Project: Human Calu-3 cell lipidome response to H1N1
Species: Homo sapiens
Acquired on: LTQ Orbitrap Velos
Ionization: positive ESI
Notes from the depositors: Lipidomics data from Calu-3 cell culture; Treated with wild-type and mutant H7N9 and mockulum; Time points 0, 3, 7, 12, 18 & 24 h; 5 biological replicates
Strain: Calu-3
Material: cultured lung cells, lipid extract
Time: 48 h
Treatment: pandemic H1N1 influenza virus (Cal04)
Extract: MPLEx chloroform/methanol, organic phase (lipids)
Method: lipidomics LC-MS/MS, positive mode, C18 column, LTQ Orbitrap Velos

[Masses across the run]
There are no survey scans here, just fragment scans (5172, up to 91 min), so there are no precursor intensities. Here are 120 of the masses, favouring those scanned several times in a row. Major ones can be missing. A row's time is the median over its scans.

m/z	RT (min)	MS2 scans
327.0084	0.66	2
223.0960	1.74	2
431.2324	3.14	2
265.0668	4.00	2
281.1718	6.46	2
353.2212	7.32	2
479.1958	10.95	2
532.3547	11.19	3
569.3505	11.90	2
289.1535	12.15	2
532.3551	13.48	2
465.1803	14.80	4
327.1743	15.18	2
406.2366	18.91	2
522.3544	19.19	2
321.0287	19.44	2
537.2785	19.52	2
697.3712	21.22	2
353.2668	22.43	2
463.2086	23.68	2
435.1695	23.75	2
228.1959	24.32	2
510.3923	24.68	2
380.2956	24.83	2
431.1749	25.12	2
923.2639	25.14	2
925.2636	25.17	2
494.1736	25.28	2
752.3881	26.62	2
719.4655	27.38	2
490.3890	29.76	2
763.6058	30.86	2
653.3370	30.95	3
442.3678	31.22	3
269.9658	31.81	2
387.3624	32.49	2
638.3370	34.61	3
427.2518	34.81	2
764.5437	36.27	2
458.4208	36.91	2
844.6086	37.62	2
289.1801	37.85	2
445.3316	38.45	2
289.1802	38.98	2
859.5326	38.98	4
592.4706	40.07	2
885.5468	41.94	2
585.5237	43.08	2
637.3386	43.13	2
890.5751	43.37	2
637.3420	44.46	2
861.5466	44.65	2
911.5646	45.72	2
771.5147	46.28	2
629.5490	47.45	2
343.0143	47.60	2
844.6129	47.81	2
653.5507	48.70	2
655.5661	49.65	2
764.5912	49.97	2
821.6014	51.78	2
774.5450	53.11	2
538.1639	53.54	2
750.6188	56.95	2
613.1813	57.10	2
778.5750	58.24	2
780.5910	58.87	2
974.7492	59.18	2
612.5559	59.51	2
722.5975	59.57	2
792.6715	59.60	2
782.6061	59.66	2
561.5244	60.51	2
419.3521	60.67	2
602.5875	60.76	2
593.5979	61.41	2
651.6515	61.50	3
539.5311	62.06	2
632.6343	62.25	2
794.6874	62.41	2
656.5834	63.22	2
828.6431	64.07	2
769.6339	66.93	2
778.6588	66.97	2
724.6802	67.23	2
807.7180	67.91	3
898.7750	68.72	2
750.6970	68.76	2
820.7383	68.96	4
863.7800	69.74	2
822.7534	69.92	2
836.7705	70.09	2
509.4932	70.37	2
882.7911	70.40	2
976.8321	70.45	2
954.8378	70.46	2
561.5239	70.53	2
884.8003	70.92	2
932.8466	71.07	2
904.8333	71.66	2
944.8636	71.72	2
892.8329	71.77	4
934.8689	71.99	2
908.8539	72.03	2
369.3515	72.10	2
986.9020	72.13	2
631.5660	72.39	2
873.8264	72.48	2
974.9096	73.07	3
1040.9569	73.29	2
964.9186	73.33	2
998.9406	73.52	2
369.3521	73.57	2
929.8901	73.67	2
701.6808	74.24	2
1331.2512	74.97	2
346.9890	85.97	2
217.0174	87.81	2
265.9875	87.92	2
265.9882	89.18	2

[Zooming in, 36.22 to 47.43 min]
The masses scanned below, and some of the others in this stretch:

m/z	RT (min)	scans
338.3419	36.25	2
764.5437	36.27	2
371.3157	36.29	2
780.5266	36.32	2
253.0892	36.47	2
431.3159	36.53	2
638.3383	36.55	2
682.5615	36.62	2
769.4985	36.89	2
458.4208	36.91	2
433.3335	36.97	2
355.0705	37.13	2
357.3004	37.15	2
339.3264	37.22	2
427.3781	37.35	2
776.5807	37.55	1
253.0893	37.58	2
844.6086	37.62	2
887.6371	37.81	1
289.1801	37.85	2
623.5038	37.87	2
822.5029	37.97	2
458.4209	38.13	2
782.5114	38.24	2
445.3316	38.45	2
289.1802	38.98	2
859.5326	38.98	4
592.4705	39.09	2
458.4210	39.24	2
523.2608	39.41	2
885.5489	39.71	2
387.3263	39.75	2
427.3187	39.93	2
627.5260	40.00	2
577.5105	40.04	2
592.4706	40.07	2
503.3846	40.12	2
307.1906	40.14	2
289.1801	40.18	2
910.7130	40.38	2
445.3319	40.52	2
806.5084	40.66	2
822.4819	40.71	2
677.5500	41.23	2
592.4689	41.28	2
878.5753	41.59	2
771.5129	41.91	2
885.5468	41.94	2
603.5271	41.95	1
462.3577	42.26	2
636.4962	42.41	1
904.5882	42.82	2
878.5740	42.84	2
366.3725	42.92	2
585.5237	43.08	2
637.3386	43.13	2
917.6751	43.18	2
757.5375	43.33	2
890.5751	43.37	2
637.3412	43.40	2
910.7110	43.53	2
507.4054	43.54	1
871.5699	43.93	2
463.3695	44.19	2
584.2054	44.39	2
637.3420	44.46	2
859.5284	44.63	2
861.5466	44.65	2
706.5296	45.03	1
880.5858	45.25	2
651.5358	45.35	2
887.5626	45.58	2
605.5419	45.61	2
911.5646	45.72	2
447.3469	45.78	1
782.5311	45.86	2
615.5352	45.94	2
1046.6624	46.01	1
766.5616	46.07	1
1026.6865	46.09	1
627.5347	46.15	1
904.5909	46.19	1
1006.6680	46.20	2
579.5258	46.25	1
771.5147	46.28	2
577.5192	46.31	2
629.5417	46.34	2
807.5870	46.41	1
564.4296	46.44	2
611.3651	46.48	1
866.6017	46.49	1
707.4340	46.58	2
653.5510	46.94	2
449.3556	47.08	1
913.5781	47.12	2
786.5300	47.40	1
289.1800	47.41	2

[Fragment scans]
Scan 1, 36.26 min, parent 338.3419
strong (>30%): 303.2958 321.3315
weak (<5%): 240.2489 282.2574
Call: The ion is C22H44NO+. A better scan would help confirm this. Much of the strong signal is not assigned to this ion.

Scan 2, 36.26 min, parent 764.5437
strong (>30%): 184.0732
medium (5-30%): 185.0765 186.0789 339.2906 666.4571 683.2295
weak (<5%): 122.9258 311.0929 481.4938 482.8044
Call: Likely the lipid PS 34:0 (C40H78NO10P, [M+H]+). Confidence 0.71.
Annotated peaks: 339.2906 C21H39O3+; 184.0732 C5H15NO4P+

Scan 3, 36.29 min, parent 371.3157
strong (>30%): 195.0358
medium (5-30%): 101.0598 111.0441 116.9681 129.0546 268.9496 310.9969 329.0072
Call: The ion is C22H43O4+. Much of the strong signal is not assigned to this ion.

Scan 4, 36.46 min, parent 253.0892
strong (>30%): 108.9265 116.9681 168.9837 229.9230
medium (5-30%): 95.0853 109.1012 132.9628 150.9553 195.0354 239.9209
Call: Small ions: 109.1012 C8H13+, 95.0853 C7H11+. Formula: undetermined. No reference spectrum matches.

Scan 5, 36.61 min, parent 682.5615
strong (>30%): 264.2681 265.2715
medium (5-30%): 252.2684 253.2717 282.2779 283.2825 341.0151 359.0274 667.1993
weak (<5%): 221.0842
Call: Likely the lipid HexCer 34:1;O2 (C40H77NO8, [M+H-H2O]+). Confidence 0.77.
Annotated peaks: 282.2779 C18H36NO+; 264.2681 C18H34N+; 252.2684 C17H34N+

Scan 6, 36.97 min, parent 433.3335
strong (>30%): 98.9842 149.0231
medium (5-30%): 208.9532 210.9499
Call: Ion formula probably C27H45O4+. Much of the strong signal is not assigned to this ion.

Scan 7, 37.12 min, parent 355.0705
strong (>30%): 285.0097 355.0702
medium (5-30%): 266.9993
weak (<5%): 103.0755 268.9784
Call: Likely siloxane background ion. Confidence 0.95.

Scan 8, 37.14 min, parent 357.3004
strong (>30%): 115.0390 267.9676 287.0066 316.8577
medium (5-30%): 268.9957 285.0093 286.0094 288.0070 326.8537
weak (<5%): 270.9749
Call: Ion formula probably C21H41O4+. A better scan would help confirm this.

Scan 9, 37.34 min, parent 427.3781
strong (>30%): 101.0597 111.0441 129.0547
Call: C26H51O4+; most likely C26H50O4 as [M+H]+. No structure assigned. Confidence 0.99. Class: Fatty Acyls.
Ranked candidates for C26H50O4 [M+H]+: bis(8-methylnonyl) hexanedioate, CC(C)CCCCCCCOC(=O)CCCCC(=O)OCCCCCCCC(C)C: 0.21; didecyl hexanedioate, CCCCCCCCCCOC(=O)CCCCC(=O)OCCCCCCCCCC: 0.08; bis(5-methyl-2-propan-2-ylhexyl) hexanedioate, CC(C)CCC(COC(=O)CCCCC(=O)OCC(CCC(C)C)C(C)C)C(C)C: 0.03; none of these: 0.68
Annotated peaks: 129.0547 C6H9O3+; 111.0441 C6H7O2+; 101.0597 C5H9O2+

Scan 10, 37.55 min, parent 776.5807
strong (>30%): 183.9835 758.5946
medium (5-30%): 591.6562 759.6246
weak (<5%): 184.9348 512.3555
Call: Ion formula probably C42H83NO9P+. Another ion of the same compound would help confirm this.

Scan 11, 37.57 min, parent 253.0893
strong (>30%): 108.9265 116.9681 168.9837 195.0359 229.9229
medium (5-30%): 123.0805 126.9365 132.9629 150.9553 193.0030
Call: Small ions: 123.0805 C8H11O+. Formula: undetermined. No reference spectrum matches.

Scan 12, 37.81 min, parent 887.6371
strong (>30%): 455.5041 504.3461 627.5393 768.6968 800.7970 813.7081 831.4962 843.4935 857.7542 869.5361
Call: Formula: undetermined. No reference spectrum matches.

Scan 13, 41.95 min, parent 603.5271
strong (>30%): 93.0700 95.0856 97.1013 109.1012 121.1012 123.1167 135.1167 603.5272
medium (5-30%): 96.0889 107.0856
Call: Small ions: 135.1167 C10H15+, 123.1167 C9H15+, 121.1012 C9H13+, 109.1012 C8H13+, 107.0856 C8H11+, 97.1013 C7H13+, 95.0856 C7H11+, 93.0700 C7H9+. Formula: undetermined. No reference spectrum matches.

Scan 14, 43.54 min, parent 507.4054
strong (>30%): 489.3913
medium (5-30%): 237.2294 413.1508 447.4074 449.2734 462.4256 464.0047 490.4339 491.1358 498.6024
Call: Ranked ion formulas (unconfirmed): C31H55O5+, score 0.34. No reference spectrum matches.

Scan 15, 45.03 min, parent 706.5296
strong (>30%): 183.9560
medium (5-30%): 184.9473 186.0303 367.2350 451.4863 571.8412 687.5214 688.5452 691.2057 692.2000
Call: Ranked ion formulas (unconfirmed): C38H78NO6P2+, score 0.16. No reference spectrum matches.

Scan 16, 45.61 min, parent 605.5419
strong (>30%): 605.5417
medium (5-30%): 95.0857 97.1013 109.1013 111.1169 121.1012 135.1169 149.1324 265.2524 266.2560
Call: Small ions: 149.1324 C11H17+, 135.1169 C10H15+, 121.1012 C9H13+, 111.1169 C8H15+, 109.1013 C8H13+, 97.1013 C7H13+, 95.0857 C7H11+. Formula: undetermined. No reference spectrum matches.

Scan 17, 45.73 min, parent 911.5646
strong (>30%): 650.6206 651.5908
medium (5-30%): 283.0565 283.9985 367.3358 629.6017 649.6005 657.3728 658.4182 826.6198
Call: A weak lead: PI 40:6, C49H83O13P, [M+H]+. A better scan would help confirm this. Confidence 0.66.
Annotated peaks: 657.3728 C34H58O10P+; 651.5908 C41H79O5+; 367.3358 C27H43+; 283.0565 C9H16O8P+

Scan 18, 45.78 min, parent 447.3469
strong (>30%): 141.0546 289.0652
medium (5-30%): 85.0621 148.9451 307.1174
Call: Ion formula probably C28H47O4+. Much of the strong signal is not assigned to this ion.

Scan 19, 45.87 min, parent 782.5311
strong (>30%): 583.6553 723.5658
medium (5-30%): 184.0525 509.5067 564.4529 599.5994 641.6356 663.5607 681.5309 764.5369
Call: Ion formula probably C43H77NO9P+. A better scan would help confirm this.

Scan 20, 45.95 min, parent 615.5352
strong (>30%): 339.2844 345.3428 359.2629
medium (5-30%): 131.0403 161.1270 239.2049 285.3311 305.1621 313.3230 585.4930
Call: Ion formula probably C40H71O4+. Much of the strong signal is not assigned to this ion.

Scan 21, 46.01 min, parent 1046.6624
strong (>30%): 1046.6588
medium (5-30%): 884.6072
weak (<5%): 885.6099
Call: C52H97NNaO18+; most likely C52H97NO18 as [M+Na]+. No structure assigned. Confidence 0.83.
Ranked candidates for C52H97NO18 [M+Na]+: CCCCCCCCCCCCCC=CC(O)C(COC1OC(CO)C(OC2OC(CO)C(OC3OC(CO)C(O)C(O)C3O)C(O)C2O)C(O)C1O)NC(=O)CCCCCCCCCCCCCCC: 0.11; iGb3Cer d18:1/16:0, CCCCCCCCCCCCCC=CC(O)C(COC1OC(CO)C(OC2OC(CO)C(O)C(OC3OC(CO)C(O)C(O)C3O)C2O)C(O)C1O)NC(=O)CCCCCCCCCCCCCCC: 0.07; none of these: 0.82
Annotated peaks: 1046.6588 C52H97NNaO18+ precursor; 884.6072 C46H87NNaO13+

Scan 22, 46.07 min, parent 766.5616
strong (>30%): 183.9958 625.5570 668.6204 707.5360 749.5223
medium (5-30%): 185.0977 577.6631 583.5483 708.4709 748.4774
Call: Ion formula probably C40H81NO10P+. A better scan would help confirm this.

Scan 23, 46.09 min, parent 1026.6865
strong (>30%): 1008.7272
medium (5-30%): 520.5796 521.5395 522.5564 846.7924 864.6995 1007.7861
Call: Ion formula probably C52H98NO18+. The selected precursor is its M+2 isotope peak.

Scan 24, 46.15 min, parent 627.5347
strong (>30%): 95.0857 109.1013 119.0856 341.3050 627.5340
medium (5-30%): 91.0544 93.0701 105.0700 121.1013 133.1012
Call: Ion formula probably C41H71O4+.
Annotated peaks: 627.5340 C41H71O4+ precursor; 341.3050 C21H41O3+; 133.1012 C10H13+; 121.1013 C9H13+; 119.0856 C9H11+; 109.1013 C8H13+; 105.0700 C8H9+; 95.0857 C7H11+; 93.0701 C7H9+; 91.0544 C7H7+

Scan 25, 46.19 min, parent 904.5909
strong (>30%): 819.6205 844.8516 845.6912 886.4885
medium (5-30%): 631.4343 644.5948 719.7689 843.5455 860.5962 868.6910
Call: Ion formula probably C47H87NO13P+.

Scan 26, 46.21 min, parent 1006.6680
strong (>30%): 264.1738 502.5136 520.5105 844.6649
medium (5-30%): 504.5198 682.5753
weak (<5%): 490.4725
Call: Ion formula probably C52H96NO17+.

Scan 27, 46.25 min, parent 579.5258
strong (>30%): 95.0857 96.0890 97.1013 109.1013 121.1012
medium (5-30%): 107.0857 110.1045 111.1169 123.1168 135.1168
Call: Ion formula probably C37H69O4+.

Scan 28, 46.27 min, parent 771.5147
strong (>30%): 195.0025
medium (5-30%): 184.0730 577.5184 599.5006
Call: Ion formula probably C40H77NaO10P+.
Annotated peaks: 195.0025 C3H9NaO6P+

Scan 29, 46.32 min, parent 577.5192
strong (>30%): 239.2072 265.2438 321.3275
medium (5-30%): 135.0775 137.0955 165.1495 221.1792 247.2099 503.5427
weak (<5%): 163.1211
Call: The ion is C37H69O4+. A better scan would help confirm this.

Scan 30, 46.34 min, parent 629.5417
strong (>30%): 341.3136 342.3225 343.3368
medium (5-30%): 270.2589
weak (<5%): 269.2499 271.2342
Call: Ion formula probably C41H71O4+. The selected precursor is its M+2 isotope peak.

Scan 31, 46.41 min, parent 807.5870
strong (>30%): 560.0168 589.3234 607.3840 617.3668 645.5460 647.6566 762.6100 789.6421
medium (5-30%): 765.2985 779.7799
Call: Ion formula probably C42H84N2O10P+. A better scan would help confirm this.

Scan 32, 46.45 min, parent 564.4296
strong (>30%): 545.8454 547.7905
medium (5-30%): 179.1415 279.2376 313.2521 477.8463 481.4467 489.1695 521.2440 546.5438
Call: The ion is C30H62NO6S+. A better scan would help confirm this.

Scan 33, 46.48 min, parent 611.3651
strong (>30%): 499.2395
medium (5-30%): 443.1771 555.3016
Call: Ion formula probably C40H52O3P+. Confidence 0.66. Class: Benzene and substituted derivatives.
Ranked candidates for C40H51O3P [M+H]+: CC(C)(C)c1ccc(OP(Oc2ccc(-c3ccccc3)cc2)Oc2ccc(C(C)(C)C)cc2C(C)(C)C)c(C(C)(C)C)c1 (in silico): 0.10; none of these: 0.90
Annotated peaks: 555.3016 C36H44O3P+ loss of C4H8; 499.2395 C32H36O3P+; 443.1771 C28H28O3P+

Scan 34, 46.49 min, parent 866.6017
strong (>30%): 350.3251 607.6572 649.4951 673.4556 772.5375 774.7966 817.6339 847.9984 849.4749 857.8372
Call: Ion formula probably C47H85N3O9P+. Another ion of the same compound would help confirm this. Much of the strong signal is not assigned to this ion.

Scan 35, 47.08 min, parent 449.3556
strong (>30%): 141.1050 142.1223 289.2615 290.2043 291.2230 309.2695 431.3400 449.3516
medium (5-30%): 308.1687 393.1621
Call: Formula: undetermined. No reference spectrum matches.

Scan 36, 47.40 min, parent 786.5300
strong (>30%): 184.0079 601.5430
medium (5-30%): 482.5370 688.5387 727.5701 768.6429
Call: Ion formula probably C42H77NO10P+. A better scan would help confirm this.

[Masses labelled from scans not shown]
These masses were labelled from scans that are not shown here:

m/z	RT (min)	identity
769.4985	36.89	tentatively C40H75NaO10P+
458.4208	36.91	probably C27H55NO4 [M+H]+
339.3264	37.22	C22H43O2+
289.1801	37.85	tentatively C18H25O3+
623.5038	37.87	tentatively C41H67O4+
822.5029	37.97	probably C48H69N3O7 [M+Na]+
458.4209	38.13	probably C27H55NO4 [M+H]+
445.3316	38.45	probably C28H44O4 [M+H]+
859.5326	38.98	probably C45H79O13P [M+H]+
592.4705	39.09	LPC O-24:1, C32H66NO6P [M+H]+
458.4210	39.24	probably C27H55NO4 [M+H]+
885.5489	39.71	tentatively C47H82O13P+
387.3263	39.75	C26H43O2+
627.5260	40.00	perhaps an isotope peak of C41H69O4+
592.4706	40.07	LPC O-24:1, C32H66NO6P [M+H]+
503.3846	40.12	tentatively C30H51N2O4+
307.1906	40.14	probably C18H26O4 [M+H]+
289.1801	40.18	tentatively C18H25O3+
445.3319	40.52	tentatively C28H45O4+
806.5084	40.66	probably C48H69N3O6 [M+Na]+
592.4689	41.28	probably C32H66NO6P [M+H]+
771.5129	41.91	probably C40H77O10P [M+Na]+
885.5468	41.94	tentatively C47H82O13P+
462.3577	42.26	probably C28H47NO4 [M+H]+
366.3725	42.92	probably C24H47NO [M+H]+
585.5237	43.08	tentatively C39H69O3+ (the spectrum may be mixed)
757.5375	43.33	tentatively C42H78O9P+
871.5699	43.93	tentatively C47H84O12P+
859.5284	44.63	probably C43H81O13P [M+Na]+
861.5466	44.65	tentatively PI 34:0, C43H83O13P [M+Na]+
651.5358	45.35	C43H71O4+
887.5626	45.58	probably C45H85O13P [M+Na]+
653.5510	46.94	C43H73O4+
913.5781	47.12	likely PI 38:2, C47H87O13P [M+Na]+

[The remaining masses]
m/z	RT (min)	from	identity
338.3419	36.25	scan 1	probably C22H44NO+ (the spectrum may be mixed)
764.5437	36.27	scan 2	likely PS 34:0, C40H78NO10P [M+H]+
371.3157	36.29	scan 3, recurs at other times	probably C22H43O4+ (the spectrum may be mixed) (perhaps background, or a peak's tail)
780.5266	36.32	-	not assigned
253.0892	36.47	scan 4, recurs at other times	not assigned (perhaps background, or a peak's tail)
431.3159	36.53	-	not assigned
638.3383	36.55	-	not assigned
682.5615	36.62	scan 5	likely HexCer 34:1;O2, C40H77NO8 [M+H-H2O]+
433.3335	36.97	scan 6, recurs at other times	tentatively C27H45O4+ (the spectrum may be mixed) (perhaps background, or a peak's tail)
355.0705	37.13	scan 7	probably a siloxane background ion
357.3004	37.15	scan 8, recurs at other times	tentatively C21H41O4+ (perhaps background, or a peak's tail)
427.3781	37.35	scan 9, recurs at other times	probably C26H50O4 [M+H]+ (perhaps background, or a peak's tail)
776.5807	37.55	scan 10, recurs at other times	tentatively C42H83NO9P+ (perhaps background, or a peak's tail)
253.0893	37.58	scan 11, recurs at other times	not assigned (perhaps background, or a peak's tail)
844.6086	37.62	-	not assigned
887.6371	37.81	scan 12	not assigned
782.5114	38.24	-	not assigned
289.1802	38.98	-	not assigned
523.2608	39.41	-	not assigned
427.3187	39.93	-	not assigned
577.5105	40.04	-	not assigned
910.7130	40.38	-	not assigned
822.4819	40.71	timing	probably [M+K]+ of the molecule that gives 806.5084 (C48H69N3O6)
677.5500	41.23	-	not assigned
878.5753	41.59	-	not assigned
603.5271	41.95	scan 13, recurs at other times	not assigned (perhaps background, or a peak's tail)
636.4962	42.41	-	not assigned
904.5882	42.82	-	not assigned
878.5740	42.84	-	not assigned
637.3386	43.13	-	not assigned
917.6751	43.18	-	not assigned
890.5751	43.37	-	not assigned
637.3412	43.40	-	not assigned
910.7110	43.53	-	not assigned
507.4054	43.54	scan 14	not assigned
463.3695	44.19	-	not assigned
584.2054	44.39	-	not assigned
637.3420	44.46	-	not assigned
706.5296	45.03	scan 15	not assigned
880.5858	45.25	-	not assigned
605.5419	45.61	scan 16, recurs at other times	not assigned (perhaps background, or a peak's tail)
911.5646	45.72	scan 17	tentatively PI 40:6, C49H83O13P [M+H]+
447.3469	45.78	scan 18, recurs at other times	tentatively C28H47O4+ (the spectrum may be mixed) (perhaps background, or a peak's tail)
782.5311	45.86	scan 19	tentatively C43H77NO9P+
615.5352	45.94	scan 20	tentatively C40H71O4+ (the spectrum may be mixed)
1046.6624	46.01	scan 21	probably C52H97NO18 [M+Na]+
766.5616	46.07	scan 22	tentatively C40H81NO10P+
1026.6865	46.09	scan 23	perhaps an isotope peak of C52H98NO18+
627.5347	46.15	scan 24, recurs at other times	tentatively C41H71O4+ (perhaps background, or a peak's tail)
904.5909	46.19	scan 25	tentatively C47H87NO13P+
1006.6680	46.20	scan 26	tentatively C52H96NO17+
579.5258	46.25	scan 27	perhaps an isotope peak of C37H69O4+
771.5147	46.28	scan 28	tentatively C40H77NaO10P+
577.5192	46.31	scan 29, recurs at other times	probably C37H69O4+ (perhaps background, or a peak's tail)
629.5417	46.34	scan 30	perhaps an isotope peak of C41H71O4+
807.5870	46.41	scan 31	tentatively C42H84N2O10P+
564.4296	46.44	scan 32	probably C30H62NO6S+
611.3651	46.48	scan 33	tentatively C40H52O3P+
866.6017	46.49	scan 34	tentatively C47H85N3O9P+ (the spectrum may be mixed)
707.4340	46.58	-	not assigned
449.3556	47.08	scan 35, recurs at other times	not assigned (perhaps background, or a peak's tail)
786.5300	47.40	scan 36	tentatively C42H77NO10P+
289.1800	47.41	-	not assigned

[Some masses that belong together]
- At 40.66 min, 2 masses probably come from one molecule, C48H69N3O6: 806.5084 [M+Na]+ and 822.4819 [M+K]+.